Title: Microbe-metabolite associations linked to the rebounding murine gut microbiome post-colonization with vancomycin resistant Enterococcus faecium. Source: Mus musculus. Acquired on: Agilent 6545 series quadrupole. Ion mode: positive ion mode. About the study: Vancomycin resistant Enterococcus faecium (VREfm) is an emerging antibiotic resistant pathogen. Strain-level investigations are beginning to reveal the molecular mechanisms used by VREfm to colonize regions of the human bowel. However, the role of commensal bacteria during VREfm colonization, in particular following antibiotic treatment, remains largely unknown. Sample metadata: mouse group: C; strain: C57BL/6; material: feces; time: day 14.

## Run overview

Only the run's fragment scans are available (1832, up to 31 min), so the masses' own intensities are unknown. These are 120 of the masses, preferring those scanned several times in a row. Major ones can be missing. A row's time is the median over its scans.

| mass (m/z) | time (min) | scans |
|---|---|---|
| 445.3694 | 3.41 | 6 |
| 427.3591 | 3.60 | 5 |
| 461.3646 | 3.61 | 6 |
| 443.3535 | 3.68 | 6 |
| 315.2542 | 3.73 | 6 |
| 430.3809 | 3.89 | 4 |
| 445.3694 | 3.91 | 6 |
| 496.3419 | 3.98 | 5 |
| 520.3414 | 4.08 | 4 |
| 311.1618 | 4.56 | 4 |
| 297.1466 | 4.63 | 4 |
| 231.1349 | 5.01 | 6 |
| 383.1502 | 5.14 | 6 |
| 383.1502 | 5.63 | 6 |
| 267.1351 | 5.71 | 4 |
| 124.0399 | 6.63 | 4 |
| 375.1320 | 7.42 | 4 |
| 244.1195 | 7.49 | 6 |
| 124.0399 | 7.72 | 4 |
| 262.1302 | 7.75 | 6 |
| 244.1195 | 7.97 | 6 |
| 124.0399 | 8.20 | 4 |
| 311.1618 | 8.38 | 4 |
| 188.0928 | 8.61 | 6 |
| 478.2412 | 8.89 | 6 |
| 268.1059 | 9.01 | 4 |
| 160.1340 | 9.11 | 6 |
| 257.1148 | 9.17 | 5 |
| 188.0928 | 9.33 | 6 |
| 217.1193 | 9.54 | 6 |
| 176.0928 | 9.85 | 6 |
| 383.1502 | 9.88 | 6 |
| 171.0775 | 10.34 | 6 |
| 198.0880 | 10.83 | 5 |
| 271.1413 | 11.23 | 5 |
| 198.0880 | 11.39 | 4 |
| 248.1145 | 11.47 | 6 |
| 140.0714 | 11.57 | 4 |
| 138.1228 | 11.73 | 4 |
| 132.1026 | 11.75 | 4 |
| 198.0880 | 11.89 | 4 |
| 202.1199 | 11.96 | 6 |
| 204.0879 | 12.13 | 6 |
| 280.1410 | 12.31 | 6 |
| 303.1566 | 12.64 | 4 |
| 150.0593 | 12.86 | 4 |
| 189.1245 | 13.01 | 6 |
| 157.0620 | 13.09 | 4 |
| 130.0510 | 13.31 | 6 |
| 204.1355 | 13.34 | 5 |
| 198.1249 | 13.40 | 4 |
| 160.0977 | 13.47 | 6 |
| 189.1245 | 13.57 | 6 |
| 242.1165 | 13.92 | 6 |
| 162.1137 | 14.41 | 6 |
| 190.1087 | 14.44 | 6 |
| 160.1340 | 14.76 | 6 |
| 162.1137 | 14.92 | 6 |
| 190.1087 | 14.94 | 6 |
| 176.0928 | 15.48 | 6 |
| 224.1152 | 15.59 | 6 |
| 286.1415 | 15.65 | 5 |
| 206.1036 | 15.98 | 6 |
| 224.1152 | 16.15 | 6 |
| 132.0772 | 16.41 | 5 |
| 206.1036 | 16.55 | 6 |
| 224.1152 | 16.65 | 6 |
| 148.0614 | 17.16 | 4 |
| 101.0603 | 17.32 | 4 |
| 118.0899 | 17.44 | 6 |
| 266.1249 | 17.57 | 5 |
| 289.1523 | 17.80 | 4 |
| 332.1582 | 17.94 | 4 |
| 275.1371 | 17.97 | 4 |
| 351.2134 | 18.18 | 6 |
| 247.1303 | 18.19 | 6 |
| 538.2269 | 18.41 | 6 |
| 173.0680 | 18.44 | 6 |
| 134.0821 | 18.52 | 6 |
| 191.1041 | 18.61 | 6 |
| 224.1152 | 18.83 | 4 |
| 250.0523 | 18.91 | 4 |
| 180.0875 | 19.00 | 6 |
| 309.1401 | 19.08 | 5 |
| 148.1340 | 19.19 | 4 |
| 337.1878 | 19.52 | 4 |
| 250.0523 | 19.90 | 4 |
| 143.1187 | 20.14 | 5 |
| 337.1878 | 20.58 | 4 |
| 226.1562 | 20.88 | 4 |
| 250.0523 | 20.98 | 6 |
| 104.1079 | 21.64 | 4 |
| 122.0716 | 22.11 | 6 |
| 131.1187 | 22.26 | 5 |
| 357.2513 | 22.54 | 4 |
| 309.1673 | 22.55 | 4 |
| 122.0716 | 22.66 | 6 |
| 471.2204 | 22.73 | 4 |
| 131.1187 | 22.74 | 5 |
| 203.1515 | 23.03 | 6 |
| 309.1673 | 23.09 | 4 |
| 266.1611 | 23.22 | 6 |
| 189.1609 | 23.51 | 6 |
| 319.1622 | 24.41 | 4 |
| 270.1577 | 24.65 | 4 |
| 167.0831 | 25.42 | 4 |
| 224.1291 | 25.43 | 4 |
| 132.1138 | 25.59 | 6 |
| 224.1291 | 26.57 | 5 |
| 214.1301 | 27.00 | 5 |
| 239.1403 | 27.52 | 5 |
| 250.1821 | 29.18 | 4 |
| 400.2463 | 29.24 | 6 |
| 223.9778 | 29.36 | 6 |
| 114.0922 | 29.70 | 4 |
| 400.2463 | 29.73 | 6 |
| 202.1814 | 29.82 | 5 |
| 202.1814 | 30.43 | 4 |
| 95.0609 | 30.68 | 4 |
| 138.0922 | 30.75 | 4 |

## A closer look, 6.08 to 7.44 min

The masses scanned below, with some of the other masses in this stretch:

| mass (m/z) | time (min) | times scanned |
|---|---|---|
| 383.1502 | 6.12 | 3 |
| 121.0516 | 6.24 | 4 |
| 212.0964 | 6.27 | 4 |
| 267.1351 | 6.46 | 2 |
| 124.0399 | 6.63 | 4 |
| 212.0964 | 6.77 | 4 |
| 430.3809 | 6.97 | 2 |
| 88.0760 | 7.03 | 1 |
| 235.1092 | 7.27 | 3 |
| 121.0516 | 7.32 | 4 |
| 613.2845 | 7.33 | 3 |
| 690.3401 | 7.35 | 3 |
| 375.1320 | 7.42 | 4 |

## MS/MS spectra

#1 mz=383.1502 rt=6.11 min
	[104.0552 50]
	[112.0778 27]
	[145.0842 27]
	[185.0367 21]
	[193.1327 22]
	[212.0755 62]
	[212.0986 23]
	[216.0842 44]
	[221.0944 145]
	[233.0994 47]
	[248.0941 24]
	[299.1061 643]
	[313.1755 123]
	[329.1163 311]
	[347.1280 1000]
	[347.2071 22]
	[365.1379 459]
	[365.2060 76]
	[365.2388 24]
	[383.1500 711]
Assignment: Mass differences fit H2O to 365.1379, 3 H2O to 329.1163, C6H10O5 to 221.0944.

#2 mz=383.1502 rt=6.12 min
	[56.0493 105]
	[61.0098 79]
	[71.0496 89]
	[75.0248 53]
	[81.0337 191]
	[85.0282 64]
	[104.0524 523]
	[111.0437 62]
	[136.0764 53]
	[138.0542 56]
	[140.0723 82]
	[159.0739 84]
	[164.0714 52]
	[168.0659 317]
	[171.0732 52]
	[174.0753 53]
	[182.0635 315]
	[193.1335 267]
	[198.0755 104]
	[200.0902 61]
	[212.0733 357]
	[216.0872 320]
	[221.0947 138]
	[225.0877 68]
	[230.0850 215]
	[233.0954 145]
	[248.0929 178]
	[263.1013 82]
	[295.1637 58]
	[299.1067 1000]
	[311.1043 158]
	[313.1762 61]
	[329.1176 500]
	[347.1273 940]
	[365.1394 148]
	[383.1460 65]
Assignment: C14H27N2O8S+; most likely C14H26N2O8S as [M+H]+. No structure assigned. Likely class: Carboxylic acids and derivatives.
Structure candidates for C14H26N2O8S [M+H]+, most likely first:
CSCCC(NCC(=O)C(O)C(O)C(O)CO)C(=O)NC(C)C(=O)O (in silico): 0.09
CSCCC(NC(=O)C(C)NCC(=O)C(O)C(O)C(O)CO)C(=O)O (in silico): 0.03
none of these: 0.88
Fragment ions:
383.1460 = C14H27N2O8S+ precursor
347.1273 = C14H23N2O6S+ (loss of 2 H2O)
263.1013 = C13H15N2O4+
233.0954 = C9H17N2O3S+
230.0850 = C10H16NO3S+
221.0947 = C8H17N2O3S+
216.0872 = C9H14NO5+
198.0755 = C9H12NO4+
193.1335 = C11H17N2O+
182.0635 = C9H12NOS+
174.0753 = C7H12NO4+
168.0659 = C8H10NO3+
138.0542 = C7H8NO2+
136.0764 = C8H10NO+
111.0437 = C6H7O2+
104.0524 = C4H10NS+
85.0282 = C4H5O2+
81.0337 = C5H5O+
71.0496 = C4H7O+
61.0098 = C2H5S+
56.0493 = C3H6N+

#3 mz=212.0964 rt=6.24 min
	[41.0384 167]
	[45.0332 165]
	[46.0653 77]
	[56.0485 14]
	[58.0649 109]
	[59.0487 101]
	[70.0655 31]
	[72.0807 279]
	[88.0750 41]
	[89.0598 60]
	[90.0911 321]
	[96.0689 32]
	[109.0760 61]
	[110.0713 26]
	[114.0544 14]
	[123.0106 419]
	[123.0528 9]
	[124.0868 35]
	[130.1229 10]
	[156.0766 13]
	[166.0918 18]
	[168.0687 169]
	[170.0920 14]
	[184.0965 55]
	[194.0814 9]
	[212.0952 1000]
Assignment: The ion is C7H18NO4S+. Likely class: Organic sulfonic acids and derivatives.
Fragment ions:
212.0952 = C7H18NO4S+ precursor
168.0687 = C5H14NO3S+ (loss of C2H4O)
123.0106 = C3H7O3S+ (loss of C4H11NO)
90.0911 = C4H12NO+
89.0598 = C4H9O2+
88.0750 = C4H10NO+
72.0807 = C4H10N+
70.0655 = C4H8N+
59.0487 = C3H7O+
58.0649 = C3H8N+
46.0653 = C2H8N+
45.0332 = C2H5O+
41.0384 = C3H5+

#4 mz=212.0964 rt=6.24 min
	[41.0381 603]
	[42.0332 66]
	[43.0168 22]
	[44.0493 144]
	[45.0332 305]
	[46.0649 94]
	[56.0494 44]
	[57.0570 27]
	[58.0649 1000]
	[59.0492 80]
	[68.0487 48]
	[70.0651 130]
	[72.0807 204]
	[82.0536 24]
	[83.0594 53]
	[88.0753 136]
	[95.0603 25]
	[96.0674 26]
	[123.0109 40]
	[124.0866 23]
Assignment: [M]+ of C7H18NO4S, probably C[N+](C)(CCO)CCCS(=O)(=O)[O-]. Likely class: Organic sulfonic acids and derivatives.
Structure candidates for C7H17NO4S [M]+, most likely first:
C[N+](C)(CCO)CCCS(=O)(=O)[O-]: 0.81
none of these: 0.19
Fragment ions:
123.0109 = C3H7O3S+ (loss of C4H11NO)
88.0753 = C4H10NO+
72.0807 = C4H10N+
70.0651 = C4H8N+
68.0487 = C4H6N+
59.0492 = C3H7O+
58.0649 = C3H8N+ dimethyliminium
56.0494 = C3H6N+
46.0649 = C2H8N+
45.0332 = C2H5O+
44.0493 = C2H6N+
42.0332 = C2H4N+
41.0381 = C3H5+

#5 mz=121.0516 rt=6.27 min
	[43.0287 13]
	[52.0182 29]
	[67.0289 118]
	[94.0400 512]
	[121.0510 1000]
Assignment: [M+H]+ of C5H4N4, probably Purine, c1ncc2nc[nH]c2n1.
Structure candidates for C5H4N4 [M+H]+, most likely first:
Purine, c1ncc2nc[nH]c2n1: 0.86
none of these: 0.14
Fragment ions:
121.0510 = C5H5N4+ precursor
94.0400 = C4H4N3+ (loss of HCN)
67.0289 = C3H3N2+ (loss of C2H2N2)
52.0182 = C3H2N+ (loss of C2H3N3)

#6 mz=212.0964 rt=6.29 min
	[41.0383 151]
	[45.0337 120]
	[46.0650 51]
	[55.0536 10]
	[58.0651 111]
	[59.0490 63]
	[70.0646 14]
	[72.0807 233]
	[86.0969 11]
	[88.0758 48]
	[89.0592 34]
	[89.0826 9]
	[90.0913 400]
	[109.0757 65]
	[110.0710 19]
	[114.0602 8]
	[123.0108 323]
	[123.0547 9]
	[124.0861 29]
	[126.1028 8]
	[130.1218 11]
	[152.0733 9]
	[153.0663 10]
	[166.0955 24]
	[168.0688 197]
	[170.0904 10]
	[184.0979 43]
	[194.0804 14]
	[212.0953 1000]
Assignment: The ion is C7H18NO4S+. Likely class: Organic sulfonic acids and derivatives.
Fragment ions:
212.0953 = C7H18NO4S+ precursor
168.0688 = C5H14NO3S+ (loss of C2H4O)
123.0108 = C3H7O3S+ (loss of C4H11NO)
90.0913 = C4H12NO+
89.0592 = C4H9O2+
88.0758 = C4H10NO+
72.0807 = C4H10N+
59.0490 = C3H7O+
58.0651 = C3H8N+
46.0650 = C2H8N+
45.0337 = C2H5O+
41.0383 = C3H5+

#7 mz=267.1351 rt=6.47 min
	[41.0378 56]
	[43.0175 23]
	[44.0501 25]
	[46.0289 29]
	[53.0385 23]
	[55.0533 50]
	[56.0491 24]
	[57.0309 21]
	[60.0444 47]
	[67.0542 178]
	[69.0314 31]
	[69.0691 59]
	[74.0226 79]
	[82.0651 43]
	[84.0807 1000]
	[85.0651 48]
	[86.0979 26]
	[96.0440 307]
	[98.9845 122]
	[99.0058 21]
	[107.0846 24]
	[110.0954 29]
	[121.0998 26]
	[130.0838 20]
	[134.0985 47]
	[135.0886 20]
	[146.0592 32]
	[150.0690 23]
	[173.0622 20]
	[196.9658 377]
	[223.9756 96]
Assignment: Tentative composition C13H19N2O4+. Likely class: Carboxylic acids and derivatives.
Fragment ions:
96.0440 = C5H6NO+
85.0651 = C5H9O+
84.0807 = C5H10N+
82.0651 = C5H8N+
74.0226 = C2H4NO2+
69.0691 = C5H9+
67.0542 = C5H7+
60.0444 = C2H6NO+
55.0533 = C4H7+
41.0378 = C3H5+

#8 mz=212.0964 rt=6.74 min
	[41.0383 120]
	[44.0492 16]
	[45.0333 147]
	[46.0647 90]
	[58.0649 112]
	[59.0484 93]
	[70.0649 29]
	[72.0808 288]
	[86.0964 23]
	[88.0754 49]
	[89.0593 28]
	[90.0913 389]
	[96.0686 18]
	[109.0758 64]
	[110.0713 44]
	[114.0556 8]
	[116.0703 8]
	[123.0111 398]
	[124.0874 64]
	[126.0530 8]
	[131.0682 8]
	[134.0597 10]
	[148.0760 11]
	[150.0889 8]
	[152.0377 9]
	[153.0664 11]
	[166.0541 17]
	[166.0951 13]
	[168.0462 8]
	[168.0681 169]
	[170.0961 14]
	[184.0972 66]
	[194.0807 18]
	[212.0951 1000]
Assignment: The ion is C7H18NO4S+. Likely class: Organic sulfonic acids and derivatives.
Fragment ions:
212.0951 = C7H18NO4S+ precursor
168.0681 = C5H14NO3S+ (loss of C2H4O)
123.0111 = C3H7O3S+ (loss of C4H11NO)
90.0913 = C4H12NO+
89.0593 = C4H9O2+
88.0754 = C4H10NO+
86.0964 = C5H12N+
72.0808 = C4H10N+
70.0649 = C4H8N+
59.0484 = C3H7O+
58.0649 = C3H8N+
46.0647 = C2H8N+
45.0333 = C2H5O+
41.0383 = C3H5+

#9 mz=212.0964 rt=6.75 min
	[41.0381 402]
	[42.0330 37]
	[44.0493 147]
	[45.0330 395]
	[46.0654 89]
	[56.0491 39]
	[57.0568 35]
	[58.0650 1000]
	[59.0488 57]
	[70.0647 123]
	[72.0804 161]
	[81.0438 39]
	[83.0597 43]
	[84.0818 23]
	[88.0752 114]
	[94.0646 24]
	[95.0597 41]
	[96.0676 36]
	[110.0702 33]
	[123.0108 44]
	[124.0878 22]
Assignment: [M]+ of C7H18NO4S, probably C[N+](C)(CCO)CCCS(=O)(=O)[O-]. Likely class: Organic sulfonic acids and derivatives.
Structure candidates for C7H17NO4S [M]+, most likely first:
C[N+](C)(CCO)CCCS(=O)(=O)[O-]: 0.81
none of these: 0.19
Fragment ions:
123.0108 = C3H7O3S+ (loss of C4H11NO)
88.0752 = C4H10NO+
72.0804 = C4H10N+
70.0647 = C4H8N+
59.0488 = C3H7O+
58.0650 = C3H8N+ dimethyliminium
46.0654 = C2H8N+
45.0330 = C2H5O+
44.0493 = C2H6N+
41.0381 = C3H5+

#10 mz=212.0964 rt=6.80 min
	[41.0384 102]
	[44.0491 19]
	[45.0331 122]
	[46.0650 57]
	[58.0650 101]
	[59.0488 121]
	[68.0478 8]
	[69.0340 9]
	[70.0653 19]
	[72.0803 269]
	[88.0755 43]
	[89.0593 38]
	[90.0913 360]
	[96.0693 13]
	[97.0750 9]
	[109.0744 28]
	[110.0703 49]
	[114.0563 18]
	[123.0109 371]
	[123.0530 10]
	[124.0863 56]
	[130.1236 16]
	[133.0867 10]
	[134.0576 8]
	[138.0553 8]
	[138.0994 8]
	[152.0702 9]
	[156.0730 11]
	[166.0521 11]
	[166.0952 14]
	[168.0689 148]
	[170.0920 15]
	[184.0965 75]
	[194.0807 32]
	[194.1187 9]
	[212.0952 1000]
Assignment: The ion is C7H18NO4S+. Likely class: Organic sulfonic acids and derivatives.
Fragment ions:
212.0952 = C7H18NO4S+ precursor
168.0689 = C5H14NO3S+ (loss of C2H4O)
123.0109 = C3H7O3S+ (loss of C4H11NO)
90.0913 = C4H12NO+
89.0593 = C4H9O2+
88.0755 = C4H10NO+
72.0803 = C4H10N+
70.0653 = C4H8N+
59.0488 = C3H7O+
58.0650 = C3H8N+
46.0650 = C2H8N+
45.0331 = C2H5O+
44.0491 = C2H6N+
41.0384 = C3H5+

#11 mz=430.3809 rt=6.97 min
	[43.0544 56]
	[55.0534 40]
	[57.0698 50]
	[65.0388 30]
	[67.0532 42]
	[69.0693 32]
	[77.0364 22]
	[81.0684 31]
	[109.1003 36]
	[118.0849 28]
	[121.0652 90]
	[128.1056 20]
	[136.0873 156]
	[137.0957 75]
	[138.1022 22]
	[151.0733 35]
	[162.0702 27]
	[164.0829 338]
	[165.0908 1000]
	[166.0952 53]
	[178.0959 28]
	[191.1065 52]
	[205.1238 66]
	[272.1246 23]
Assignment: Small ions: 165.0908 C10H13O2+, 137.0957 C9H13O+, 57.0698 C4H9+, 43.0544 C3H7+.

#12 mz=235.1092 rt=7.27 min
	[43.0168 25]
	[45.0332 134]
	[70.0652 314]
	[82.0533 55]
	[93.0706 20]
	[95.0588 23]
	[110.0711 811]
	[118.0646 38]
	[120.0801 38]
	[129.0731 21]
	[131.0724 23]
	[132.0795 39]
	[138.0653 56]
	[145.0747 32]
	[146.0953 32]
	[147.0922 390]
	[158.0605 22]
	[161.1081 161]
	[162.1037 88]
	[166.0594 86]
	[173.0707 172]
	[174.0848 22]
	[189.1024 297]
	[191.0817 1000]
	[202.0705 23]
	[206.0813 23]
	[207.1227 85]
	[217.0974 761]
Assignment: Mass differences fit H2O to 217.0974, CH2O2 to 189.1024, C2H2O3 to 161.1081. Small ions: 70.0652 C4H8N+, 45.0332 C2H5O+.

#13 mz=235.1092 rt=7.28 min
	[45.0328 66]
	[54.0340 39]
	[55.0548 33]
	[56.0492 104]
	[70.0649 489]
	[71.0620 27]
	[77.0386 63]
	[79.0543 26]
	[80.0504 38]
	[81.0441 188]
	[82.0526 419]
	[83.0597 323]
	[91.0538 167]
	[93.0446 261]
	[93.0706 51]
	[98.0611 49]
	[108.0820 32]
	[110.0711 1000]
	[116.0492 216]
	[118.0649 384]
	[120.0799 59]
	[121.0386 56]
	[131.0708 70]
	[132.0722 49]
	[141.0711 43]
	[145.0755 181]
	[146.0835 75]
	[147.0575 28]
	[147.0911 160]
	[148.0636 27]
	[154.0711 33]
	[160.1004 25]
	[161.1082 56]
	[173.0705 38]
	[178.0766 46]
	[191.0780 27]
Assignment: Tentative composition C12H15N2O3+. A better scan would help confirm this.
Fragment ions:
147.0911 = C9H11N2+ (loss of C3H4O3)
145.0755 = C9H9N2+ (loss of C3H6O3)
131.0708 = C6H11O3+
121.0386 = C6H5N2O+
120.0799 = C8H10N+
118.0649 = C8H8N+
116.0492 = C8H6N+
93.0706 = C7H9+
93.0446 = C5H5N2+
91.0538 = C7H7+
83.0597 = C4H7N2+
81.0441 = C4H5N2+
77.0386 = C6H5+
70.0649 = C4H8N+
56.0492 = C3H6N+
45.0328 = C2H5O+

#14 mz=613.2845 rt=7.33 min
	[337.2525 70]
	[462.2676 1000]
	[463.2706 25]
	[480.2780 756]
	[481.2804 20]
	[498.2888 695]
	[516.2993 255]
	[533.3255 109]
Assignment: Tentatively 3-Sulfocholyltaurine, CC(CCC(=O)NCCS(=O)(=O)O)C1CCC2C3C(O)CC4CC(OS(=O)(=O)O)CCC4(C)C3CC(O)C12C or a related isomer (C26H45NO10S2, [M+NH4]+).

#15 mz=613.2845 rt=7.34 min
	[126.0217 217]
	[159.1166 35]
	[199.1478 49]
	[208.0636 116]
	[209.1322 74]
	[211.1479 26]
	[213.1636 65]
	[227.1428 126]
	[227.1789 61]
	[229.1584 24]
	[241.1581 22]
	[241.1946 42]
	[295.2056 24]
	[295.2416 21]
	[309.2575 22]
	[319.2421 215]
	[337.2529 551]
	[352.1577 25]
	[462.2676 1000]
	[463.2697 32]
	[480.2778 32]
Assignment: Tentatively 3-Sulfocholyltaurine, CC(CCC(=O)NCCS(=O)(=O)O)C1CCC2C3C(O)CC4CC(OS(=O)(=O)O)CCC4(C)C3CC(O)C12C or a related isomer (C26H45NO10S2, [M+NH4]+). Likely class: Steroids and steroid derivatives.
Structure candidates for C26H45NO10S2 [M+NH4]+, most likely first:
3-Sulfocholyltaurine, CC(CCC(=O)NCCS(=O)(=O)O)C1CCC2C3C(O)CC4CC(OS(=O)(=O)O)CCC4(C)C3CC(O)C12C: 0.30
CC(CCC(=O)NCCS(=O)(=O)O)C1CCC2C3C(OS(=O)(=O)O)CC4CC(O)CCC4(C)C3CC(O)C12C: 0.10
none of these: 0.60
Fragment ions:
462.2676 = C22H40NO9+
337.2529 = C24H33O+
319.2421 = C24H31+
241.1946 = C18H25+
227.1789 = C17H23+
227.1428 = C16H19O+
213.1636 = C16H21+
208.0636 = C7H14NO4S+
199.1478 = C15H19+
126.0217 = C2H8NO3S+

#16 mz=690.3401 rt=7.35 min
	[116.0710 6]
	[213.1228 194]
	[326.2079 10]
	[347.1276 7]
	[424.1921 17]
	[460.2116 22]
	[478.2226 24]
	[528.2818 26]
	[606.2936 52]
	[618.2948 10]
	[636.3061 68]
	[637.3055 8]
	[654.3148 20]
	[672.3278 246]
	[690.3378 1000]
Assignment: C30H52N5O11S+; most likely C30H51N5O11S as [M+H]+. No structure assigned. A better scan would help confirm this.
Structure candidates for C30H51N5O11S [M+H]+, most likely first:
CSCCC(NCC(=O)C(O)C(O)C(O)CO)C(=O)NC(C)C(=O)NC(CC(C)C)C(=O)N1CCCC1C(=O)N1CCCC1C(=O)O (in silico): 0.16
none of these: 0.84
Fragment ions:
690.3378 = C30H52N5O11S+ precursor
672.3278 = C30H50N5O10S+ (loss of H2O)
654.3148 = C30H48N5O9S+ (loss of 2 H2O)
636.3061 = C30H46N5O8S+ (loss of 3 H2O)
478.2226 = C28H32NO6+
424.1921 = C16H30N3O10+
213.1228 = C10H17N2O3+

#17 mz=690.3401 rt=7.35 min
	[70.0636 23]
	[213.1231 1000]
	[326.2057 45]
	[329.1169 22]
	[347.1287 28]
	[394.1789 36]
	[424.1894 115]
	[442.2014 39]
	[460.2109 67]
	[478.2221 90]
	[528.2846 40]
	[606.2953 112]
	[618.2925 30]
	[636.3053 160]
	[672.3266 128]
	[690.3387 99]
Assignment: C30H52N5O11S+; most likely C30H51N5O11S as [M+H]+. No structure assigned. A better scan would help confirm this.
Structure candidates for C30H51N5O11S [M+H]+, most likely first:
CSCCC(NCC(=O)C(O)C(O)C(O)CO)C(=O)NC(C)C(=O)NC(CC(C)C)C(=O)N1CCCC1C(=O)N1CCCC1C(=O)O (in silico): 0.16
none of these: 0.84
Fragment ions:
690.3387 = C30H52N5O11S+ precursor
672.3266 = C30H50N5O10S+ (loss of H2O)
636.3053 = C30H46N5O8S+ (loss of 3 H2O)
606.2953 = C29H44N5O7S+
460.2109 = C20H34N3O7S+
424.1894 = C20H30N3O5S+
213.1231 = C10H17N2O3+

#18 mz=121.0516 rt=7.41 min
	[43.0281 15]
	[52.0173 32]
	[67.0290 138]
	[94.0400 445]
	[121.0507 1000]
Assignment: [M+H]+ of C5H4N4, probably Purine, c1ncc2nc[nH]c2n1.
Structure candidates for C5H4N4 [M+H]+, most likely first:
Purine, c1ncc2nc[nH]c2n1: 0.86
none of these: 0.14
Fragment ions:
121.0507 = C5H5N4+ precursor
94.0400 = C4H4N3+ (loss of HCN)
67.0290 = C3H3N2+ (loss of C2H2N2)
52.0173 = C3H2N+ (loss of C2H3N3)

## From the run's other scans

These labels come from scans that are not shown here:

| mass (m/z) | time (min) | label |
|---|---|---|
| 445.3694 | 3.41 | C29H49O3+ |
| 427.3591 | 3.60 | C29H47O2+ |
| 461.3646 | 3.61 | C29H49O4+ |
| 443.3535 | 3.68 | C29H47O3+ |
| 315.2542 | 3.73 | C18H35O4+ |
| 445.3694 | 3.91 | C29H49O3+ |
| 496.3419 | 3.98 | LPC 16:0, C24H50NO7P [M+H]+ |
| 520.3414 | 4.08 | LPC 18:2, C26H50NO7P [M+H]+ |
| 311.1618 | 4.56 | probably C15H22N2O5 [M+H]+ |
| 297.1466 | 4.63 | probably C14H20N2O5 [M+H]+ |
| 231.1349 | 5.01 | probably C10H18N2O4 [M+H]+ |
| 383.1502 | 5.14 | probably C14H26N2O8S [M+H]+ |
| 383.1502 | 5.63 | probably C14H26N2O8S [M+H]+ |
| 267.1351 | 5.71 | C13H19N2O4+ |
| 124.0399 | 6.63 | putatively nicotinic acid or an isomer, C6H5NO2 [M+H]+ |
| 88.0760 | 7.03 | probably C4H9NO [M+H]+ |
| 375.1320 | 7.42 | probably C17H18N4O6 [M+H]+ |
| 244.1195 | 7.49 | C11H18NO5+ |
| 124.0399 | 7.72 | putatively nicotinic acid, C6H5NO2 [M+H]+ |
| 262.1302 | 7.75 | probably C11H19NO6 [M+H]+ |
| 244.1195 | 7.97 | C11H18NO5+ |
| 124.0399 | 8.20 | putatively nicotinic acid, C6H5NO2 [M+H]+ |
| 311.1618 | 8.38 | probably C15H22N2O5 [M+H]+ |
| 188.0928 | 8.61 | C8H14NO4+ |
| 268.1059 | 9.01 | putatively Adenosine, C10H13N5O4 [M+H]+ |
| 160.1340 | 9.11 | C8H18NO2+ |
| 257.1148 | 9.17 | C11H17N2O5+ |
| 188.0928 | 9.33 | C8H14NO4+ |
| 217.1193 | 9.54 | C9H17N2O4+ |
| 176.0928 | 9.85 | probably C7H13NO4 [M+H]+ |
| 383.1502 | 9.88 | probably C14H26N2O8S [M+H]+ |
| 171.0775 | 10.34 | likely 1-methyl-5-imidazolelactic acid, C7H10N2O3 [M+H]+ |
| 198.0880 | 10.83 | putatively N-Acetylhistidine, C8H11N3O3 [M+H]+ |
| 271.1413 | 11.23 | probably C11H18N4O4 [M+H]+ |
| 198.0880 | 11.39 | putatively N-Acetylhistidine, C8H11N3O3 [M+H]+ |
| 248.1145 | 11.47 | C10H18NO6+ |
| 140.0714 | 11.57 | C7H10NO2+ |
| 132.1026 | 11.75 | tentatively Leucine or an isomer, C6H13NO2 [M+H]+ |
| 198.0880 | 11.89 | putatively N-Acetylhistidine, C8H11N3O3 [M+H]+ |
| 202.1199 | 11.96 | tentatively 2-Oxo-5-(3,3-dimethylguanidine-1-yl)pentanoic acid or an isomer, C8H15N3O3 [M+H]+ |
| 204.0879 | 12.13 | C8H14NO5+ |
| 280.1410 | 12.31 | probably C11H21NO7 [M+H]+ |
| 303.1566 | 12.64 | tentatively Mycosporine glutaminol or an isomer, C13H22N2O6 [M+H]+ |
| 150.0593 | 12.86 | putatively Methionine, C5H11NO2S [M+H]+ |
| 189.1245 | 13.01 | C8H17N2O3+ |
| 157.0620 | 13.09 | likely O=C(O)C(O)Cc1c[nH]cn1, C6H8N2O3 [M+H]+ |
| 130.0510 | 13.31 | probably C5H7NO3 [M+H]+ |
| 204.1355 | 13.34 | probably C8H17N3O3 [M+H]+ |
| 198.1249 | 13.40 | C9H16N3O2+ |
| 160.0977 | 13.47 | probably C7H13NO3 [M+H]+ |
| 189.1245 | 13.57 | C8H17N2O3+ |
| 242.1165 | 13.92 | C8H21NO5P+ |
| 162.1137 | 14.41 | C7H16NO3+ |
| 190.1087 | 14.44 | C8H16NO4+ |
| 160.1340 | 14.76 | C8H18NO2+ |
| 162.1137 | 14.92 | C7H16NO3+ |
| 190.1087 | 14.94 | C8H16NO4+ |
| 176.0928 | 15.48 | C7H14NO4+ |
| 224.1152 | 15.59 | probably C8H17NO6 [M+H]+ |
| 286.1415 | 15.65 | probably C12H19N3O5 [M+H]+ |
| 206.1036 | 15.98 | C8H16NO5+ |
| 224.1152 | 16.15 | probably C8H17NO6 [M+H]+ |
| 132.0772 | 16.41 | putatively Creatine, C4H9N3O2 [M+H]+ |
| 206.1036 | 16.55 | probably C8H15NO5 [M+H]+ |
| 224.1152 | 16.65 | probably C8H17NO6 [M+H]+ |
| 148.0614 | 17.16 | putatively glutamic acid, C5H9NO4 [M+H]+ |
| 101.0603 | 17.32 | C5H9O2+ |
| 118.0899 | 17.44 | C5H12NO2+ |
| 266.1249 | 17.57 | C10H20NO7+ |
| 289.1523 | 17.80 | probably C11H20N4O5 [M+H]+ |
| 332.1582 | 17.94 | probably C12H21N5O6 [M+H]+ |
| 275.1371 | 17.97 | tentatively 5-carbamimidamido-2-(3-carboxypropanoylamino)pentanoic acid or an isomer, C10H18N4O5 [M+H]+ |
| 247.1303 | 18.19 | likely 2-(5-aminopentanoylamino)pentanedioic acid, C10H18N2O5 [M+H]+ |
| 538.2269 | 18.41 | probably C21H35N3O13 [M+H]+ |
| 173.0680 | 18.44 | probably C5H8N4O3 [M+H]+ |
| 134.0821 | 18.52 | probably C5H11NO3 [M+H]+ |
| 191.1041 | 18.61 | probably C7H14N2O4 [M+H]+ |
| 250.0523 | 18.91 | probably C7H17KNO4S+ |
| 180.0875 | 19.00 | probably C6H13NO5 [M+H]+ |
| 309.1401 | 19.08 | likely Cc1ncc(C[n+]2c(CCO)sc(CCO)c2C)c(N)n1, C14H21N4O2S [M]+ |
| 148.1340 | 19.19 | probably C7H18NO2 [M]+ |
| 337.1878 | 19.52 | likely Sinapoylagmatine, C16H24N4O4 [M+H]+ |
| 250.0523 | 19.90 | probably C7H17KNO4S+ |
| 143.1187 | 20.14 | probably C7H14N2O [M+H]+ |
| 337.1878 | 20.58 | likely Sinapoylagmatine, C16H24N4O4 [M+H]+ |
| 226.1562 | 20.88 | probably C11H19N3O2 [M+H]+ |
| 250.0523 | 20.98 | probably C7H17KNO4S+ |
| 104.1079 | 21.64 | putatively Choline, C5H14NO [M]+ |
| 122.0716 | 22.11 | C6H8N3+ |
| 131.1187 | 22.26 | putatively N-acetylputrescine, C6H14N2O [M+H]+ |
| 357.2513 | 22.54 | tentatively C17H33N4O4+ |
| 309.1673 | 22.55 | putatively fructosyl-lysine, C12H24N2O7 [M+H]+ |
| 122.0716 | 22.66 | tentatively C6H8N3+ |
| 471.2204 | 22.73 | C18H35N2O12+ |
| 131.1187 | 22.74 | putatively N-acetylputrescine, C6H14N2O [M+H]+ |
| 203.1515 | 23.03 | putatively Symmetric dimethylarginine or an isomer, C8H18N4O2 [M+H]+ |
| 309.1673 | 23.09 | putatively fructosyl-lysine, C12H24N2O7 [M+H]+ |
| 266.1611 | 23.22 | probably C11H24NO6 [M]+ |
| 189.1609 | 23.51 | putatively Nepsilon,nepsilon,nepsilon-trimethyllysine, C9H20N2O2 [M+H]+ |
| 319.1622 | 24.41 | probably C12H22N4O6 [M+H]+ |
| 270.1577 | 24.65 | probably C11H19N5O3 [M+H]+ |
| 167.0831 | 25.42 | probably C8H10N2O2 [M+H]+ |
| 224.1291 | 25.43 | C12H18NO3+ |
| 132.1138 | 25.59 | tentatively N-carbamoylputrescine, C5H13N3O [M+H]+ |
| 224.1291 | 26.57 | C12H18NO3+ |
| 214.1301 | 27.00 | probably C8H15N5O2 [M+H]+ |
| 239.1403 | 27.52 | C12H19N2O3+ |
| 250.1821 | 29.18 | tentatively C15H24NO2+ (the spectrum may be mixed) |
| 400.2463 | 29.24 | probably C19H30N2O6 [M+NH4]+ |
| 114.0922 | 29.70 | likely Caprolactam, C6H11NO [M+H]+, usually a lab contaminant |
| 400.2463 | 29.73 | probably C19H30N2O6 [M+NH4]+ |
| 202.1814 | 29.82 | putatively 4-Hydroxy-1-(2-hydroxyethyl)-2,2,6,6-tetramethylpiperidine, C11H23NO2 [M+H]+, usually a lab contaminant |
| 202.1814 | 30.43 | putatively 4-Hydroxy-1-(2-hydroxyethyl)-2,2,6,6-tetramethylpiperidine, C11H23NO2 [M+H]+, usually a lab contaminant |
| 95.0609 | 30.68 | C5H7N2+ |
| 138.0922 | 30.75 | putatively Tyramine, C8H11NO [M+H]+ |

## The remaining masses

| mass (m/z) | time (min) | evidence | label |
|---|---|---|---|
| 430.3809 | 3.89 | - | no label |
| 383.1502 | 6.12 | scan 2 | probably C14H26N2O8S [M+H]+ |
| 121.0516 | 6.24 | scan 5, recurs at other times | likely Purine, C5H4N4 [M+H]+ (perhaps background, or a peak's tail) |
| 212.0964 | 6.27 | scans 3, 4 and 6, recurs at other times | likely C[N+](C)(CCO)CCCS(=O)(=O)[O-], C7H18NO4S [M]+, usually a lab contaminant (perhaps background, or a peak's tail) |
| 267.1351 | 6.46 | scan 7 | tentatively C13H19N2O4+ |
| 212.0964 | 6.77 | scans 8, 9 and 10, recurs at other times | likely C[N+](C)(CCO)CCCS(=O)(=O)[O-], C7H18NO4S [M]+, usually a lab contaminant (perhaps background, or a peak's tail) |
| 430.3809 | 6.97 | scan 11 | no label |
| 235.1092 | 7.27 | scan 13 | tentatively C12H15N2O3+ |
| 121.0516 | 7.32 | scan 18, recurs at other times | likely Purine, C5H4N4 [M+H]+ (perhaps background, or a peak's tail) |
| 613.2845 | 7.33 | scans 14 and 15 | tentatively 3-Sulfocholyltaurine or an isomer, C26H45NO10S2 [M+NH4]+ |
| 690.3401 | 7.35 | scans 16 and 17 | probably C30H51N5O11S [M+H]+ |
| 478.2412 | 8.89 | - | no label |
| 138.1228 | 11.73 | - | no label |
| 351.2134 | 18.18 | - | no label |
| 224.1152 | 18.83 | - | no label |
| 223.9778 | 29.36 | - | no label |